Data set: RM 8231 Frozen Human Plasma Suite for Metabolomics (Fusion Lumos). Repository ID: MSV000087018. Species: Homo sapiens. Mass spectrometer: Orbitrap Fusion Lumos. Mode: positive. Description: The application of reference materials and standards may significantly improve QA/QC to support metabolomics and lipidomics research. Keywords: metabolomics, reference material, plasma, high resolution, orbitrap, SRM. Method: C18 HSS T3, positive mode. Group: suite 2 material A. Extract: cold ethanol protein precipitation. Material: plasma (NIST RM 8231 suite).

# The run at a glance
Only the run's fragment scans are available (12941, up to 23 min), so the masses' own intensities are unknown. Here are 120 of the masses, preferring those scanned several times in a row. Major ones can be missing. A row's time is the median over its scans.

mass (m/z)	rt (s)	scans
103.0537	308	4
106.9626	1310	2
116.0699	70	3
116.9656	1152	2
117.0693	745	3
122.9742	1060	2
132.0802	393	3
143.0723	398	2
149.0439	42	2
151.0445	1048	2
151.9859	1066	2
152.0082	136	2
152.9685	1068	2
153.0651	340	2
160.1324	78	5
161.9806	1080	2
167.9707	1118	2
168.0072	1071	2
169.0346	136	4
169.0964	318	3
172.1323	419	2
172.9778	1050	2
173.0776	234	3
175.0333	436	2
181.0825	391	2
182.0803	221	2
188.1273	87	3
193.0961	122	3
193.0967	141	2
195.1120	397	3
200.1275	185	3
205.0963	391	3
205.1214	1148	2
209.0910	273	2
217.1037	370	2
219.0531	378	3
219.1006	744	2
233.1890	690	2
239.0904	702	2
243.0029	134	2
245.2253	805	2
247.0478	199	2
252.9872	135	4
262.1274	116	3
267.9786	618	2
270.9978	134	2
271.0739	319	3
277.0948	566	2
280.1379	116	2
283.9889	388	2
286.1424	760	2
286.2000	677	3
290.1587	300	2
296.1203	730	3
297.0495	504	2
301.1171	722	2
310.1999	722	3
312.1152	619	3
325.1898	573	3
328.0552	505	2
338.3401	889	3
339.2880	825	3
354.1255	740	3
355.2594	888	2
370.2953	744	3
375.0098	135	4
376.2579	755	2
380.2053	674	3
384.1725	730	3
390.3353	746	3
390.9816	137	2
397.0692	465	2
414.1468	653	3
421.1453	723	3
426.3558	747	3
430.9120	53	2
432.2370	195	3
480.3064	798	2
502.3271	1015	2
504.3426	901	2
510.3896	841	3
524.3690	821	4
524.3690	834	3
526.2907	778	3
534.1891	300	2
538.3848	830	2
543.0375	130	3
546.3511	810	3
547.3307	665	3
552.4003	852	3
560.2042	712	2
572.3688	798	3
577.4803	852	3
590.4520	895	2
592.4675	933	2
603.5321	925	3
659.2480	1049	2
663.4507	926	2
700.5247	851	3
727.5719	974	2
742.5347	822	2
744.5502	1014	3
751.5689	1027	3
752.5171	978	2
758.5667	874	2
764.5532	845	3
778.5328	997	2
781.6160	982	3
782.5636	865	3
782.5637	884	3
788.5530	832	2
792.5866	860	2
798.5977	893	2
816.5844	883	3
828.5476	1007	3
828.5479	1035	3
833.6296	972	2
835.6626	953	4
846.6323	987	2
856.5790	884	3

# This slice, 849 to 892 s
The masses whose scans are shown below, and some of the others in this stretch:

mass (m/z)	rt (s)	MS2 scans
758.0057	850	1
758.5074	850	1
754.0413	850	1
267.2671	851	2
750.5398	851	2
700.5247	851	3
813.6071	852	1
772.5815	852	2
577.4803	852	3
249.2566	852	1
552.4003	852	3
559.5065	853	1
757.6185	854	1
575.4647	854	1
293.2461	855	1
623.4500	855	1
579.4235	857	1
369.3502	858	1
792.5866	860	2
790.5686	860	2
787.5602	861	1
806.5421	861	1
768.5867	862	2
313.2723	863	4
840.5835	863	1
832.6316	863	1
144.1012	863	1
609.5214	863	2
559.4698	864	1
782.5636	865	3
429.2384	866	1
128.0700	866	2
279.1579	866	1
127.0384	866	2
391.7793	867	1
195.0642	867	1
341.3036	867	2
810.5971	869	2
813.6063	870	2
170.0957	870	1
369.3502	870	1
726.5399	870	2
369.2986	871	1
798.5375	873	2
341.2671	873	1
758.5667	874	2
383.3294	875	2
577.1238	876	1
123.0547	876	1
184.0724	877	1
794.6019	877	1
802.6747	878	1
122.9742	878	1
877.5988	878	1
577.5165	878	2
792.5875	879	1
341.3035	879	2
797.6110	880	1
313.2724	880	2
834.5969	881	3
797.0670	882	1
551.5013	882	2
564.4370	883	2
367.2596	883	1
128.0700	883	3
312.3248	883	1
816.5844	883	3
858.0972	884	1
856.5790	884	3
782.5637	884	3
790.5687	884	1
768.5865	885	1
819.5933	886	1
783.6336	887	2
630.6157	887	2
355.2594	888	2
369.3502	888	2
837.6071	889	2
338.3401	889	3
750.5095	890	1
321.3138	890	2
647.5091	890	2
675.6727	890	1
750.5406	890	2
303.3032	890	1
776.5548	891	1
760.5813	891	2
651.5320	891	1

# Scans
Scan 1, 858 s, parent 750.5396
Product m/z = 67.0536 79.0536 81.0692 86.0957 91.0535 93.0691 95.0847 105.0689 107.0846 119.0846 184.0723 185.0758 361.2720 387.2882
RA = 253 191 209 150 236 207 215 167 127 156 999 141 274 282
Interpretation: Composition C43H77NO7P+; not identified further. Class: Glycerophospholipids.
Peak formulas, by exact mass:
- 67.0536 = C5H7+
- 79.0536 = C6H7+
- 81.0692 = C6H9+
- 86.0957 = C5H12N+
- 91.0535 = C7H7+
- 93.0691 = C7H9+
- 95.0847 = C7H11+
- 105.0689 = C8H9+
- 107.0846 = C8H11+
- 119.0846 = C9H11+
- 184.0723 = C5H15NO4P+
- 361.2720 = C23H37O3+
- 387.2882 = C28H37N+•

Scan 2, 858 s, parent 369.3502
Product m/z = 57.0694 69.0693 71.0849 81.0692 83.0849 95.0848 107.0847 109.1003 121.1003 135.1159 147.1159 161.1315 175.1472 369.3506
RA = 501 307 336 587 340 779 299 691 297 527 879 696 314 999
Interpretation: Composition C27H45+; not identified further.
Peak formulas, by exact mass:
- 57.0694 = C4H9+
- 69.0693 = C5H9+
- 71.0849 = C5H11+
- 81.0692 = C6H9+
- 83.0849 = C6H11+
- 95.0848 = C7H11+
- 107.0847 = C8H11+
- 109.1003 = C8H13+
- 121.1003 = C9H13+
- 135.1159 = C10H15+
- 147.1159 = C11H15+
- 161.1315 = C12H17+
- 175.1472 = C13H19+
- 369.3506 = precursor

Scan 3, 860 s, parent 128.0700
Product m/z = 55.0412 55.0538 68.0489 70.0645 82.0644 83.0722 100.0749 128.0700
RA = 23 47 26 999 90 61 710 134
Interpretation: Composition C6H10NO2+; not identified further.
Possible structures for C6H9NO2 [M+H]+ (probability):
- 5,6,7,7a-tetrahydro-3H-pyrrolo[1,2-c][1,3]oxazol-1-one, O=C1OCN2CCCC12 (0.21)
- not listed (0.79)
Peak formulas, by exact mass:
- 55.0538 = C4H7+ (loss of C2H3NO2)
- 70.0645 = C4H8N+ (loss of C2H2O2)
- 82.0644 = C5H8N+ (loss of CH2O2)
- 100.0749 = C5H10NO+ (loss of CO)
- 128.0700 = precursor

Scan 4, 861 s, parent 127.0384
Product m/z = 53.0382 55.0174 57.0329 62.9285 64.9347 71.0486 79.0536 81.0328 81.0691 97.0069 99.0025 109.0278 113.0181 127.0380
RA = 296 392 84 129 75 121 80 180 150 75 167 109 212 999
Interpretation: Composition C6H7O3+; not identified further.
Peak formulas, by exact mass:
- 53.0382 = C4H5+ (loss of C2H2O3)
- 55.0174 = C3H3O+ (loss of C3H4O2)
- 57.0329 = C3H5O+ (loss of C3H2O2)
- 71.0486 = C4H7O+ (loss of C2O2)
- 81.0328 = C5H5O+ (loss of CH2O2)
- 109.0278 = C6H5O2+ (loss of H2O)
- 127.0380 = precursor

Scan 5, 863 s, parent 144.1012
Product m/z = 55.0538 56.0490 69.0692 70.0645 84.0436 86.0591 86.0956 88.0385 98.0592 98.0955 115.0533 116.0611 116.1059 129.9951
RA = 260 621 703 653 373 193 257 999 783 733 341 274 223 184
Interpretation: Composition C7H14NO2+; not identified further.
Peak formulas, by exact mass:
- 55.0538 = C4H7+ (loss of C3H7NO2)
- 56.0490 = C3H6N+ (loss of C4H8O2)
- 69.0692 = C5H9+ (loss of C2H5NO2)
- 70.0645 = C4H8N+ (loss of C3H6O2)
- 84.0436 = C4H6NO+ (loss of C3H8O)
- 86.0591 = C4H8NO+ (loss of C3H6O)
- 86.0956 = C5H12N+ (loss of C2H2O2)
- 88.0385 = C3H6NO2+ (loss of C4H8)
- 98.0592 = C5H8NO+ (loss of C2H6O)
- 98.0955 = C6H12N+ (loss of CH2O2)
- 116.1059 = C6H14NO+ (loss of CO)

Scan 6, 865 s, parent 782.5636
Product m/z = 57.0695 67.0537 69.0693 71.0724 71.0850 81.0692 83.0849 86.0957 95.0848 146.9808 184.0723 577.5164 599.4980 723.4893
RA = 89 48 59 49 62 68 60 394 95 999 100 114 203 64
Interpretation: Lipid PC 34:1 (C42H82NO8P, [M+Na]+); chains and positions are not fixed.
Peak formulas, by exact mass:
- 57.0695 = C4H9+
- 67.0537 = C5H7+
- 69.0693 = C5H9+
- 71.0850 = C5H11+
- 81.0692 = C6H9+
- 83.0849 = C6H11+
- 86.0957 = C5H12N+
- 95.0848 = C7H11+
- 146.9808 = C2H5NaO4P+
- 577.5164 = C37H69O4+
- 723.4893 = C39H73NaO8P+ (loss of C3H9N)

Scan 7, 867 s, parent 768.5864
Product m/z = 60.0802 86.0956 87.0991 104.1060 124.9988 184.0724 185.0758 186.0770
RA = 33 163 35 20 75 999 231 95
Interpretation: [M+H]+ of PC O-36:4, C44H82NO7P (rule-based lipid annotation).
Peak formulas, by exact mass:
- 86.0956 = C5H12N+
- 124.9988 = C2H6O4P+
- 184.0724 = C5H15NO4P+

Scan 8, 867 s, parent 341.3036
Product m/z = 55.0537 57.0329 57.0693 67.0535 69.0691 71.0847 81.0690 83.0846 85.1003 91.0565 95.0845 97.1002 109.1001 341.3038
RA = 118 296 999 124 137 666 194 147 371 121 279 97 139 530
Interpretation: Composition C21H41O3+; not identified further. Class: Glycerolipids. May be an in-source fragment.
Peak formulas, by exact mass:
- 55.0537 = C4H7+
- 57.0329 = C3H5O+
- 57.0693 = C4H9+
- 67.0535 = C5H7+
- 69.0691 = C5H9+
- 71.0847 = C5H11+
- 81.0690 = C6H9+
- 83.0846 = C6H11+
- 85.1003 = C6H13+
- 95.0845 = C7H11+
- 97.1002 = C7H13+
- 109.1001 = C8H13+
- 341.3038 = precursor

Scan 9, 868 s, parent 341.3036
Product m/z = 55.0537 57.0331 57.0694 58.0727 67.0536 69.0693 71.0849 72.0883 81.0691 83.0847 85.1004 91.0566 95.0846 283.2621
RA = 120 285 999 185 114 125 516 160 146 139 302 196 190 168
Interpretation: Composition C21H41O3+; not identified further. Class: Glycerolipids. May be an in-source fragment.
Peak formulas, by exact mass:
- 55.0537 = C4H7+
- 57.0331 = C3H5O+
- 57.0694 = C4H9+
- 67.0536 = C5H7+
- 69.0693 = C5H9+
- 71.0849 = C5H11+
- 81.0691 = C6H9+
- 83.0847 = C6H11+
- 85.1004 = C6H13+
- 95.0846 = C7H11+

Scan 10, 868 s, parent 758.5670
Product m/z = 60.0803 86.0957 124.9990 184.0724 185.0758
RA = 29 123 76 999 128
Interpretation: Level 3: PC 34:2 | C42H80NO8P | [M+H]+. Only the total of carbons and double bonds is known.
Peak formulas, by exact mass:
- 86.0957 = C5H12N+
- 124.9990 = C2H6O4P+
- 184.0724 = C5H15NO4P+

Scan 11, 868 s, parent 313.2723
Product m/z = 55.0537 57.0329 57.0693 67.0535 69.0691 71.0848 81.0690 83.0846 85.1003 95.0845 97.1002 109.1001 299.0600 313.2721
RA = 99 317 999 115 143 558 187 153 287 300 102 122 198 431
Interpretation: Lipid MG 16:0 (C19H38O4, [M+H-H2O]+); chains and positions are not fixed.
Peak formulas, by exact mass:
- 55.0537 = C4H7+
- 57.0329 = C3H5O+
- 57.0693 = C4H9+
- 67.0535 = C5H7+
- 69.0691 = C5H9+
- 71.0848 = C5H11+
- 81.0690 = C6H9+
- 83.0846 = C6H11+
- 85.1003 = C6H13+
- 95.0845 = C7H11+
- 97.1002 = C7H13+
- 109.1001 = C8H13+
- 313.2721 = precursor

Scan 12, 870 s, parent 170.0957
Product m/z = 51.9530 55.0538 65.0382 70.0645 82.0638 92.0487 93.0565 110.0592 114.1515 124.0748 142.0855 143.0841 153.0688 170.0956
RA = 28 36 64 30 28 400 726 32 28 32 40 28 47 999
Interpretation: Composition C12H12N+; not identified further. Class: Benzene and substituted derivatives.
Peak formulas, by exact mass:
- 55.0538 = C4H7+
- 65.0382 = C5H5+
- 70.0645 = C4H8N+
- 92.0487 = C6H6N+ (loss of C6H6)
- 93.0565 = C6H7N+•
- 153.0688 = C12H9+ (loss of NH3)
- 170.0956 = precursor

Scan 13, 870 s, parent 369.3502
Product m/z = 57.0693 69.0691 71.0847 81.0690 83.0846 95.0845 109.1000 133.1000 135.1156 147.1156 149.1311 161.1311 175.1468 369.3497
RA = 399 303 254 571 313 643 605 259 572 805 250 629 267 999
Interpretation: Composition C27H45+; not identified further. Class: Steroids and steroid derivatives.
Peak formulas, by exact mass:
- 57.0693 = C4H9+
- 69.0691 = C5H9+
- 71.0847 = C5H11+
- 81.0690 = C6H9+
- 83.0846 = C6H11+
- 95.0845 = C7H11+
- 109.1000 = C8H13+
- 133.1000 = C10H13+
- 135.1156 = C10H15+
- 147.1156 = C11H15+
- 149.1311 = C11H17+
- 161.1311 = C12H17+
- 175.1468 = C13H19+
- 369.3497 = precursor

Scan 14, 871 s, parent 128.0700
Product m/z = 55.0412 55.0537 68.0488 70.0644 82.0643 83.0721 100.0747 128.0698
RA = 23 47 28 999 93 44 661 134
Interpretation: Composition C6H10NO2+; not identified further.
Possible structures for C6H9NO2 [M+H]+ (probability):
- 5,6,7,7a-tetrahydro-3H-pyrrolo[1,2-c][1,3]oxazol-1-one, O=C1OCN2CCCC12 (0.21)
- not listed (0.79)
Peak formulas, by exact mass:
- 55.0537 = C4H7+ (loss of C2H3NO2)
- 70.0644 = C4H8N+ (loss of C2H2O2)
- 82.0643 = C5H8N+ (loss of CH2O2)
- 100.0747 = C5H10NO+ (loss of CO)
- 128.0698 = precursor

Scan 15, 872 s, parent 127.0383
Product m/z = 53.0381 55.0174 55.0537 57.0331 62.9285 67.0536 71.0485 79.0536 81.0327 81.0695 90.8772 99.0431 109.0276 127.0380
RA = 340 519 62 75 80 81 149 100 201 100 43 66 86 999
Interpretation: Composition C6H7O3+; not identified further.
Peak formulas, by exact mass:
- 53.0381 = C4H5+ (loss of C2H2O3)
- 55.0174 = C3H3O+ (loss of C3H4O2)
- 55.0537 = C4H7+ (loss of C2O3)
- 57.0331 = C3H5O+ (loss of C3H2O2)
- 71.0485 = C4H7O+ (loss of C2O2)
- 81.0327 = C5H5O+ (loss of CH2O2)
- 99.0431 = C5H7O2+ (loss of CO)
- 109.0276 = C6H5O2+ (loss of H2O)
- 127.0380 = precursor

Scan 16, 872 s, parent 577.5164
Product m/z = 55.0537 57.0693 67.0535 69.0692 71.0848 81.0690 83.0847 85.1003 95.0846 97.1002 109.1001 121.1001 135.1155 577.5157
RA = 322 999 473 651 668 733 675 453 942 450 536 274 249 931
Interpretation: Ion formula probably C37H69O4+.
Peak formulas, by exact mass:
- 55.0537 = C4H7+
- 57.0693 = C4H9+
- 67.0535 = C5H7+
- 69.0692 = C5H9+
- 71.0848 = C5H11+
- 81.0690 = C6H9+
- 83.0847 = C6H11+
- 85.1003 = C6H13+
- 95.0846 = C7H11+
- 97.1002 = C7H13+
- 109.1001 = C8H13+
- 121.1001 = C9H13+
- 135.1155 = C10H15+
- 577.5157 = precursor

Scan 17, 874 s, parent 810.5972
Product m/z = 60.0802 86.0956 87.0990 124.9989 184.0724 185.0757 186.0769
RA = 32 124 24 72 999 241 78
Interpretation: [M+H]+ of PC 38:4, C46H84NO8P (rule-based lipid annotation).
Peak formulas, by exact mass:
- 86.0956 = C5H12N+
- 124.9989 = C2H6O4P+
- 184.0724 = C5H15NO4P+

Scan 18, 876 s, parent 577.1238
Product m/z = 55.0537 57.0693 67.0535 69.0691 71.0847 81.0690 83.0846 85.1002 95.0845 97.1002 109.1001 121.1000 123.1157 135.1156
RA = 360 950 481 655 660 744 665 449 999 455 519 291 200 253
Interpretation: Small ions: 135.1156 C10H15+, 123.1157 C9H15+, 121.1000 C9H13+, 109.1001 C8H13+, 97.1002 C7H13+, 95.0845 C7H11+, 85.1002 C6H13+, 83.0846 C6H11+, 81.0690 C6H9+, 71.0847 C5H11+, 69.0691 C5H9+, 67.0535 C5H7+, 57.0693 C4H9+, 55.0537 C4H7+.

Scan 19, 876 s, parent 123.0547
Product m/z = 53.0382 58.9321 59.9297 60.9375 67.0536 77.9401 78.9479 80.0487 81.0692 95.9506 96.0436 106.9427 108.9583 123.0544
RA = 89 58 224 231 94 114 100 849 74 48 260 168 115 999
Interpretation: C6H6N2O, seen as [M+H]+; assigned to Nicotinamide, NC(=O)c1cccnc1. Class: Pyridines and derivatives.
Possible structures for C6H6N2O [M+H]+ (probability):
- Nicotinamide, NC(=O)c1cccnc1 (0.96)
- not listed (0.04)
Peak formulas, by exact mass:
- 53.0382 = C4H5+ (loss of C2H2N2O)
- 67.0536 = C5H7+ (loss of CN2O)
- 80.0487 = C5H6N+ (loss of HNCO)
- 96.0436 = C5H6NO+ (loss of HCN)
- 123.0544 = precursor

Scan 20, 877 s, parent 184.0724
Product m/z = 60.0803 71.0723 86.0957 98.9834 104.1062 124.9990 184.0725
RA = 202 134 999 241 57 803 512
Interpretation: Composition C5H15NO4P+; not identified further. May be an in-source fragment.
Peak formulas, by exact mass:
- 60.0803 = C3H10N+
- 86.0957 = C5H12N+ (loss of H3PO4)
- 98.9834 = H4O4P+ (loss of C5H11N)
- 104.1062 = C5H14NO+ (loss of HPO3)
- 124.9990 = C2H6O4P+ (loss of C3H9N)
- 184.0725 = precursor

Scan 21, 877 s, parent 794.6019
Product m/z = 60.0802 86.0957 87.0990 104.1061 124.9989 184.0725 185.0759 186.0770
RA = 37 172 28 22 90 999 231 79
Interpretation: [M+H]+ of PC O-38:5, C46H84NO7P (rule-based lipid annotation).
Peak formulas, by exact mass:
- 86.0957 = C5H12N+
- 124.9989 = C2H6O4P+
- 184.0725 = C5H15NO4P+

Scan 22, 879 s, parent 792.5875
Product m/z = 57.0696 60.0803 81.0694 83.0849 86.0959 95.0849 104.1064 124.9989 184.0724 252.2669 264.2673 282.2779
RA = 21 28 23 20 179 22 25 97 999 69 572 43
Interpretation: [M+H]+ of PC O-38:6, C46H82NO7P (rule-based lipid annotation). Only the total of carbons and double bonds is known.
Peak formulas, by exact mass:
- 86.0959 = C5H12N+
- 124.9989 = C2H6O4P+
- 184.0724 = C5H15NO4P+
- 252.2669 = C17H34N+
- 264.2673 = C18H34N+
- 282.2779 = C18H36NO+

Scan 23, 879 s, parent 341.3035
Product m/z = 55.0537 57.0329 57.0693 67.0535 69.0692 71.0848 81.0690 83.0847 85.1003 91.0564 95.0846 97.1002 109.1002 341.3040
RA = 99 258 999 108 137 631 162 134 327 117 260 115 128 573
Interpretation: Composition C21H41O3+; not identified further. Class: Glycerolipids.
Peak formulas, by exact mass:
- 55.0537 = C4H7+
- 57.0329 = C3H5O+
- 57.0693 = C4H9+
- 67.0535 = C5H7+
- 69.0692 = C5H9+
- 71.0848 = C5H11+
- 81.0690 = C6H9+
- 83.0847 = C6H11+
- 85.1003 = C6H13+
- 95.0846 = C7H11+
- 97.1002 = C7H13+
- 109.1002 = C8H13+
- 341.3040 = precursor

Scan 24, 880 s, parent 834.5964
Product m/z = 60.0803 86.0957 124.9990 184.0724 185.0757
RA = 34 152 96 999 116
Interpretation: Lipid: PC 40:6 (C48H84NO8P, [M+H]+).
Peak formulas, by exact mass:
- 86.0957 = C5H12N+
- 124.9990 = C2H6O4P+
- 184.0724 = C5H15NO4P+

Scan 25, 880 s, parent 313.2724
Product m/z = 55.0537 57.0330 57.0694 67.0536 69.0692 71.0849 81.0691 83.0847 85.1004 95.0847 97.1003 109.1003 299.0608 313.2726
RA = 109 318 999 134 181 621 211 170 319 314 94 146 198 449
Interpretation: Composition C19H37O3+; not identified further. Class: Glycerolipids.
Peak formulas, by exact mass:
- 55.0537 = C4H7+
- 57.0330 = C3H5O+
- 57.0694 = C4H9+
- 67.0536 = C5H7+
- 69.0692 = C5H9+
- 71.0849 = C5H11+
- 81.0691 = C6H9+
- 83.0847 = C6H11+
- 85.1004 = C6H13+
- 95.0847 = C7H11+
- 97.1003 = C7H13+
- 109.1003 = C8H13+
- 313.2726 = precursor

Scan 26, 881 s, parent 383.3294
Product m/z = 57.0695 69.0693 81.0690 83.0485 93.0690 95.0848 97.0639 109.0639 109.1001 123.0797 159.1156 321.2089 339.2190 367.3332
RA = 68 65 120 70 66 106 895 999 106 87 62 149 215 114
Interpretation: Composition C27H43O+; not identified further. Class: Steroids and steroid derivatives.
Peak formulas, by exact mass:
- 57.0695 = C4H9+
- 69.0693 = C5H9+
- 81.0690 = C6H9+
- 83.0485 = C5H7O+
- 93.0690 = C7H9+
- 95.0848 = C7H11+
- 97.0639 = C6H9O+
- 109.0639 = C7H9O+
- 109.1001 = C8H13+
- 123.0797 = C8H11O+
- 159.1156 = C12H15+

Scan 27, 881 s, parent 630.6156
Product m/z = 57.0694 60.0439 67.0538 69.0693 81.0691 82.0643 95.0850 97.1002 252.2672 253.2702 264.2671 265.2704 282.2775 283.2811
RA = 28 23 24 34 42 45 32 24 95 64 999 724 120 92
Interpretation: [M+H-H2O]+ of Cer 18:1;O2/24:1, C42H81NO3 (rule-based lipid annotation).
Peak formulas, by exact mass:
- 81.0691 = C6H9+
- 82.0643 = C5H8N+
- 252.2672 = C17H34N+
- 264.2671 = C18H34N+
- 282.2775 = C18H36NO+

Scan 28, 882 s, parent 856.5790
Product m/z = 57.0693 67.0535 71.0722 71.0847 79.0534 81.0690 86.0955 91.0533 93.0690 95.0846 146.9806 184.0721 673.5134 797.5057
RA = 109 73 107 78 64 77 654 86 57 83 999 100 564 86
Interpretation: Likely formula C48H84NO8P ([M+Na]+, ion C48H84NNaO8P+).
Peak formulas, by exact mass:
- 57.0693 = C4H9+
- 67.0535 = C5H7+
- 71.0847 = C5H11+
- 79.0534 = C6H7+
- 81.0690 = C6H9+
- 86.0955 = C5H12N+
- 91.0533 = C7H7+
- 93.0690 = C7H9+
- 95.0846 = C7H11+
- 146.9806 = C2H5NaO4P+
- 797.5057 = C45H75NaO8P+ (loss of C3H9N)

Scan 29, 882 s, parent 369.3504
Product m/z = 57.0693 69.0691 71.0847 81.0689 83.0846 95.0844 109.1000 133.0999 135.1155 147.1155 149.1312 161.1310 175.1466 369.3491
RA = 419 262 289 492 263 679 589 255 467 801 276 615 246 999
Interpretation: Composition C27H45+; not identified further. Class: Steroids and steroid derivatives.
Peak formulas, by exact mass:
- 57.0693 = C4H9+
- 69.0691 = C5H9+
- 71.0847 = C5H11+
- 81.0689 = C6H9+
- 83.0846 = C6H11+
- 95.0844 = C7H11+
- 109.1000 = C8H13+
- 133.0999 = C10H13+
- 135.1155 = C10H15+
- 147.1155 = C11H15+
- 149.1312 = C11H17+
- 161.1310 = C12H17+
- 175.1466 = C13H19+
- 369.3491 = precursor

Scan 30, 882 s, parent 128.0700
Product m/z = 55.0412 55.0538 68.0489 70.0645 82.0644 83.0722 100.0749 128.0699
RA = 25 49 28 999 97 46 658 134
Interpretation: Composition C6H10NO2+; not identified further.
Possible structures for C6H9NO2 [M+H]+ (probability):
- 5,6,7,7a-tetrahydro-3H-pyrrolo[1,2-c][1,3]oxazol-1-one, O=C1OCN2CCCC12 (0.21)
- not listed (0.79)
Peak formulas, by exact mass:
- 55.0538 = C4H7+ (loss of C2H3NO2)
- 70.0645 = C4H8N+ (loss of C2H2O2)
- 82.0644 = C5H8N+ (loss of CH2O2)
- 100.0749 = C5H10NO+ (loss of CO)
- 128.0699 = precursor

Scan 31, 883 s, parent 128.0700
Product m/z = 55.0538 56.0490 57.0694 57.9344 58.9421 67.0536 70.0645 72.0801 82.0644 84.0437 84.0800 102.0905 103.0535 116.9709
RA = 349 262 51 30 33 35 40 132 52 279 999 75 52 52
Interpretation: Composition C6H10NO2+; not identified further.
Peak formulas, by exact mass:
- 55.0538 = C4H7+ (loss of C2H3NO2)
- 56.0490 = C3H6N+ (loss of C3H4O2)
- 57.0694 = C4H9+ (loss of C2HNO2)
- 72.0801 = C4H10N+ (loss of C2O2)
- 82.0644 = C5H8N+ (loss of CH2O2)
- 84.0437 = C4H6NO+ (loss of C2H4O)
- 84.0800 = C5H10N+ (loss of CO2)

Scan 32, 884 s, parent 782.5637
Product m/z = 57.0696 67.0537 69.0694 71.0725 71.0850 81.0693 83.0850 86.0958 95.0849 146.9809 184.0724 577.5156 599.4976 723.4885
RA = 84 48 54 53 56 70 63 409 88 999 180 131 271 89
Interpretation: Lipid PC 34:1 (C42H82NO8P, [M+Na]+); chains and positions are not fixed.
Peak formulas, by exact mass:
- 57.0696 = C4H9+
- 67.0537 = C5H7+
- 69.0694 = C5H9+
- 71.0850 = C5H11+
- 81.0693 = C6H9+
- 83.0850 = C6H11+
- 86.0958 = C5H12N+
- 95.0849 = C7H11+
- 146.9809 = C2H5NaO4P+
- 577.5156 = C37H69O4+
- 723.4885 = C39H73NaO8P+ (loss of C3H9N)

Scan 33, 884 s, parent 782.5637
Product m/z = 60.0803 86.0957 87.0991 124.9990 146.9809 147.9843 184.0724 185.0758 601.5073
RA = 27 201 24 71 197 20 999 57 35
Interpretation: Composition C42H82NNaO8P+; not identified further. Class: Glycerophospholipids.
Peak formulas, by exact mass:
- 86.0957 = C5H12N+
- 146.9809 = C2H5NaO4P+

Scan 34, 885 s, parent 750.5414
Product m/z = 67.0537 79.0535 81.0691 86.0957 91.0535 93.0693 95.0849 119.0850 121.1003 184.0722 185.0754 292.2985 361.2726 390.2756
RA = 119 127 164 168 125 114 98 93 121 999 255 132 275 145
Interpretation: Composition C43H77NO7P+; not identified further.
Peak formulas, by exact mass:
- 67.0537 = C5H7+
- 79.0535 = C6H7+
- 81.0691 = C6H9+
- 86.0957 = C5H12N+
- 91.0535 = C7H7+
- 93.0693 = C7H9+
- 95.0849 = C7H11+
- 119.0850 = C9H11+
- 121.1003 = C9H13+
- 184.0722 = C5H15NO4P+
- 292.2985 = C20H38N+
- 390.2756 = C27H36NO+

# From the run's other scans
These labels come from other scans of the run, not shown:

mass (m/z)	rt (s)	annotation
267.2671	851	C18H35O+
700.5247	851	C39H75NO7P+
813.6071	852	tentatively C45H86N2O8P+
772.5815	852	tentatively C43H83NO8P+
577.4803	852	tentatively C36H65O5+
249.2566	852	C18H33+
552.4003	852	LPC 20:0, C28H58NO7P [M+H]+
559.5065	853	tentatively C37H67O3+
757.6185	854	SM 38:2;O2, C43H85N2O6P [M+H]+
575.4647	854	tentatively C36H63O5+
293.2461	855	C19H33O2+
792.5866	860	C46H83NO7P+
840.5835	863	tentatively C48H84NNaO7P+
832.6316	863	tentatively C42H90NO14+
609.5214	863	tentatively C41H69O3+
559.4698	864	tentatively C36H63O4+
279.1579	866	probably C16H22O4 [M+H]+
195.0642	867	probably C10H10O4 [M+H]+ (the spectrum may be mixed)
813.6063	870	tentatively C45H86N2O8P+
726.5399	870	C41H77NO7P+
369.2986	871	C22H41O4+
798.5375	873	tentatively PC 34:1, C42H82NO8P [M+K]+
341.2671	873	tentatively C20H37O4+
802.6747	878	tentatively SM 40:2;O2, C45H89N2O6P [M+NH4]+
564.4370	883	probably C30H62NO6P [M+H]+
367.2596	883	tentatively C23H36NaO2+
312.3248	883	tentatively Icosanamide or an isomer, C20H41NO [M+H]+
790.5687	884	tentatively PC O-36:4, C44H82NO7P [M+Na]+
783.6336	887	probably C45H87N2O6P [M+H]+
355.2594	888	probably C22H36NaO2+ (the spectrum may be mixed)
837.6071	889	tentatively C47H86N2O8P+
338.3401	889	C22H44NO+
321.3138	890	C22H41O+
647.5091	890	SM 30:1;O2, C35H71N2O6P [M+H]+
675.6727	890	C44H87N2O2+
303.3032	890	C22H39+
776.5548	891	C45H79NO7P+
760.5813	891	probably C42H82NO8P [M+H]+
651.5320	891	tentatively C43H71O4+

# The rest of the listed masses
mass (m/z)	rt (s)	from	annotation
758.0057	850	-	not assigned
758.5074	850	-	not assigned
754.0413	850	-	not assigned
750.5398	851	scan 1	C43H77NO7P+
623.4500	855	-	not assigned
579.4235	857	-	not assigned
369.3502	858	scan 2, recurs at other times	C27H45+ (perhaps background, or a peak's tail)
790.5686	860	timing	probably [M+Na]+ of the molecule that gives 768.5867 (PC O-36:4)
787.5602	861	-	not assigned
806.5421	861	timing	probably [M+K]+ of the molecule that gives 768.5867 (PC O-36:4)
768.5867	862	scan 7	PC O-36:4, C44H82NO7P [M+H]+
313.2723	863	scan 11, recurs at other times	MG 16:0, C19H38O4 [M+H-H2O]+ (perhaps background, or a peak's tail)
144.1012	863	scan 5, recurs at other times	C7H14NO2+ (perhaps background, or a peak's tail)
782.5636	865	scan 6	PC 34:1, C42H82NO8P [M+Na]+
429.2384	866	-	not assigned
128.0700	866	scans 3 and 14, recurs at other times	C6H10NO2+ (perhaps background, or a peak's tail)
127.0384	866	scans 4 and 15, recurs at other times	C6H7O3+ (perhaps background, or a peak's tail)
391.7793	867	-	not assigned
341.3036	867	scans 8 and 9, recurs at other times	C21H41O3+ (perhaps background, or a peak's tail)
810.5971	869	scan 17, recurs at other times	PC 38:4, C46H84NO8P [M+H]+ (perhaps background, or a peak's tail)
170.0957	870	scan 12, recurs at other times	C12H12N+ (perhaps background, or a peak's tail)
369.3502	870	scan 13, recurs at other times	C27H45+ (perhaps background, or a peak's tail)
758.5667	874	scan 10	PC 34:2, C42H80NO8P [M+H]+
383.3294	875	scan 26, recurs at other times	C27H43O+ (perhaps background, or a peak's tail)
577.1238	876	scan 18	not assigned
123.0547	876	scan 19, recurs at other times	Nicotinamide, C6H6N2O [M+H]+ (perhaps background, or a peak's tail)
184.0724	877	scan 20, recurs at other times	C5H15NO4P+ (perhaps background, or a peak's tail)
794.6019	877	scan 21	PC O-38:5, C46H84NO7P [M+H]+
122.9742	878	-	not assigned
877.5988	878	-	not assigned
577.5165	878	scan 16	tentatively C37H69O4+
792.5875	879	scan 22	PC O-38:6, C46H82NO7P [M+H]+
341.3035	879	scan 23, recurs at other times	C21H41O3+ (perhaps background, or a peak's tail)
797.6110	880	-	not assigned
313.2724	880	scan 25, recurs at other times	C19H37O3+ (perhaps background, or a peak's tail)
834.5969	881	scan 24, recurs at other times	PC 40:6, C48H84NO8P [M+H]+ (perhaps background, or a peak's tail)
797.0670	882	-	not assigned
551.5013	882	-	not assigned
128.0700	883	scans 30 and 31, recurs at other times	C6H10NO2+ (perhaps background, or a peak's tail)
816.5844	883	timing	probably [M+H-H2O]+ of the molecule that gives 856.5790 (C48H84NO8P)
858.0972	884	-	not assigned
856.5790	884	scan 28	probably C48H84NO8P [M+Na]+
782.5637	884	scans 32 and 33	PC 34:1, C42H82NO8P [M+Na]+
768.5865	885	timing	probably [M+H]+ of the molecule that gives 790.5687 (tentatively PC O-36:4)
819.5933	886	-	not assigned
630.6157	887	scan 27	Cer 18:1;O2/24:1, C42H81NO3 [M+H-H2O]+
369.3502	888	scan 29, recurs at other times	C27H45+ (perhaps background, or a peak's tail)
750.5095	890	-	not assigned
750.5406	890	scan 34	C43H77NO7P+

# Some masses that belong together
- At 862 s, 3 masses probably come from one molecule, PC O-36:4 (C44H82NO7P): 768.5867 [M+H]+, 790.5686 [M+Na]+ and 806.5421 [M+K]+.
- At 884 s, 2 masses probably come from one molecule, C48H84NO8P: 856.5790 [M+Na]+ and 816.5844 [M+H-H2O]+.
- At 884 s, 2 masses probably come from one molecule, tentatively PC O-36:4 (C44H82NO7P): 790.5687 [M+Na]+ and 768.5865 [M+H]+.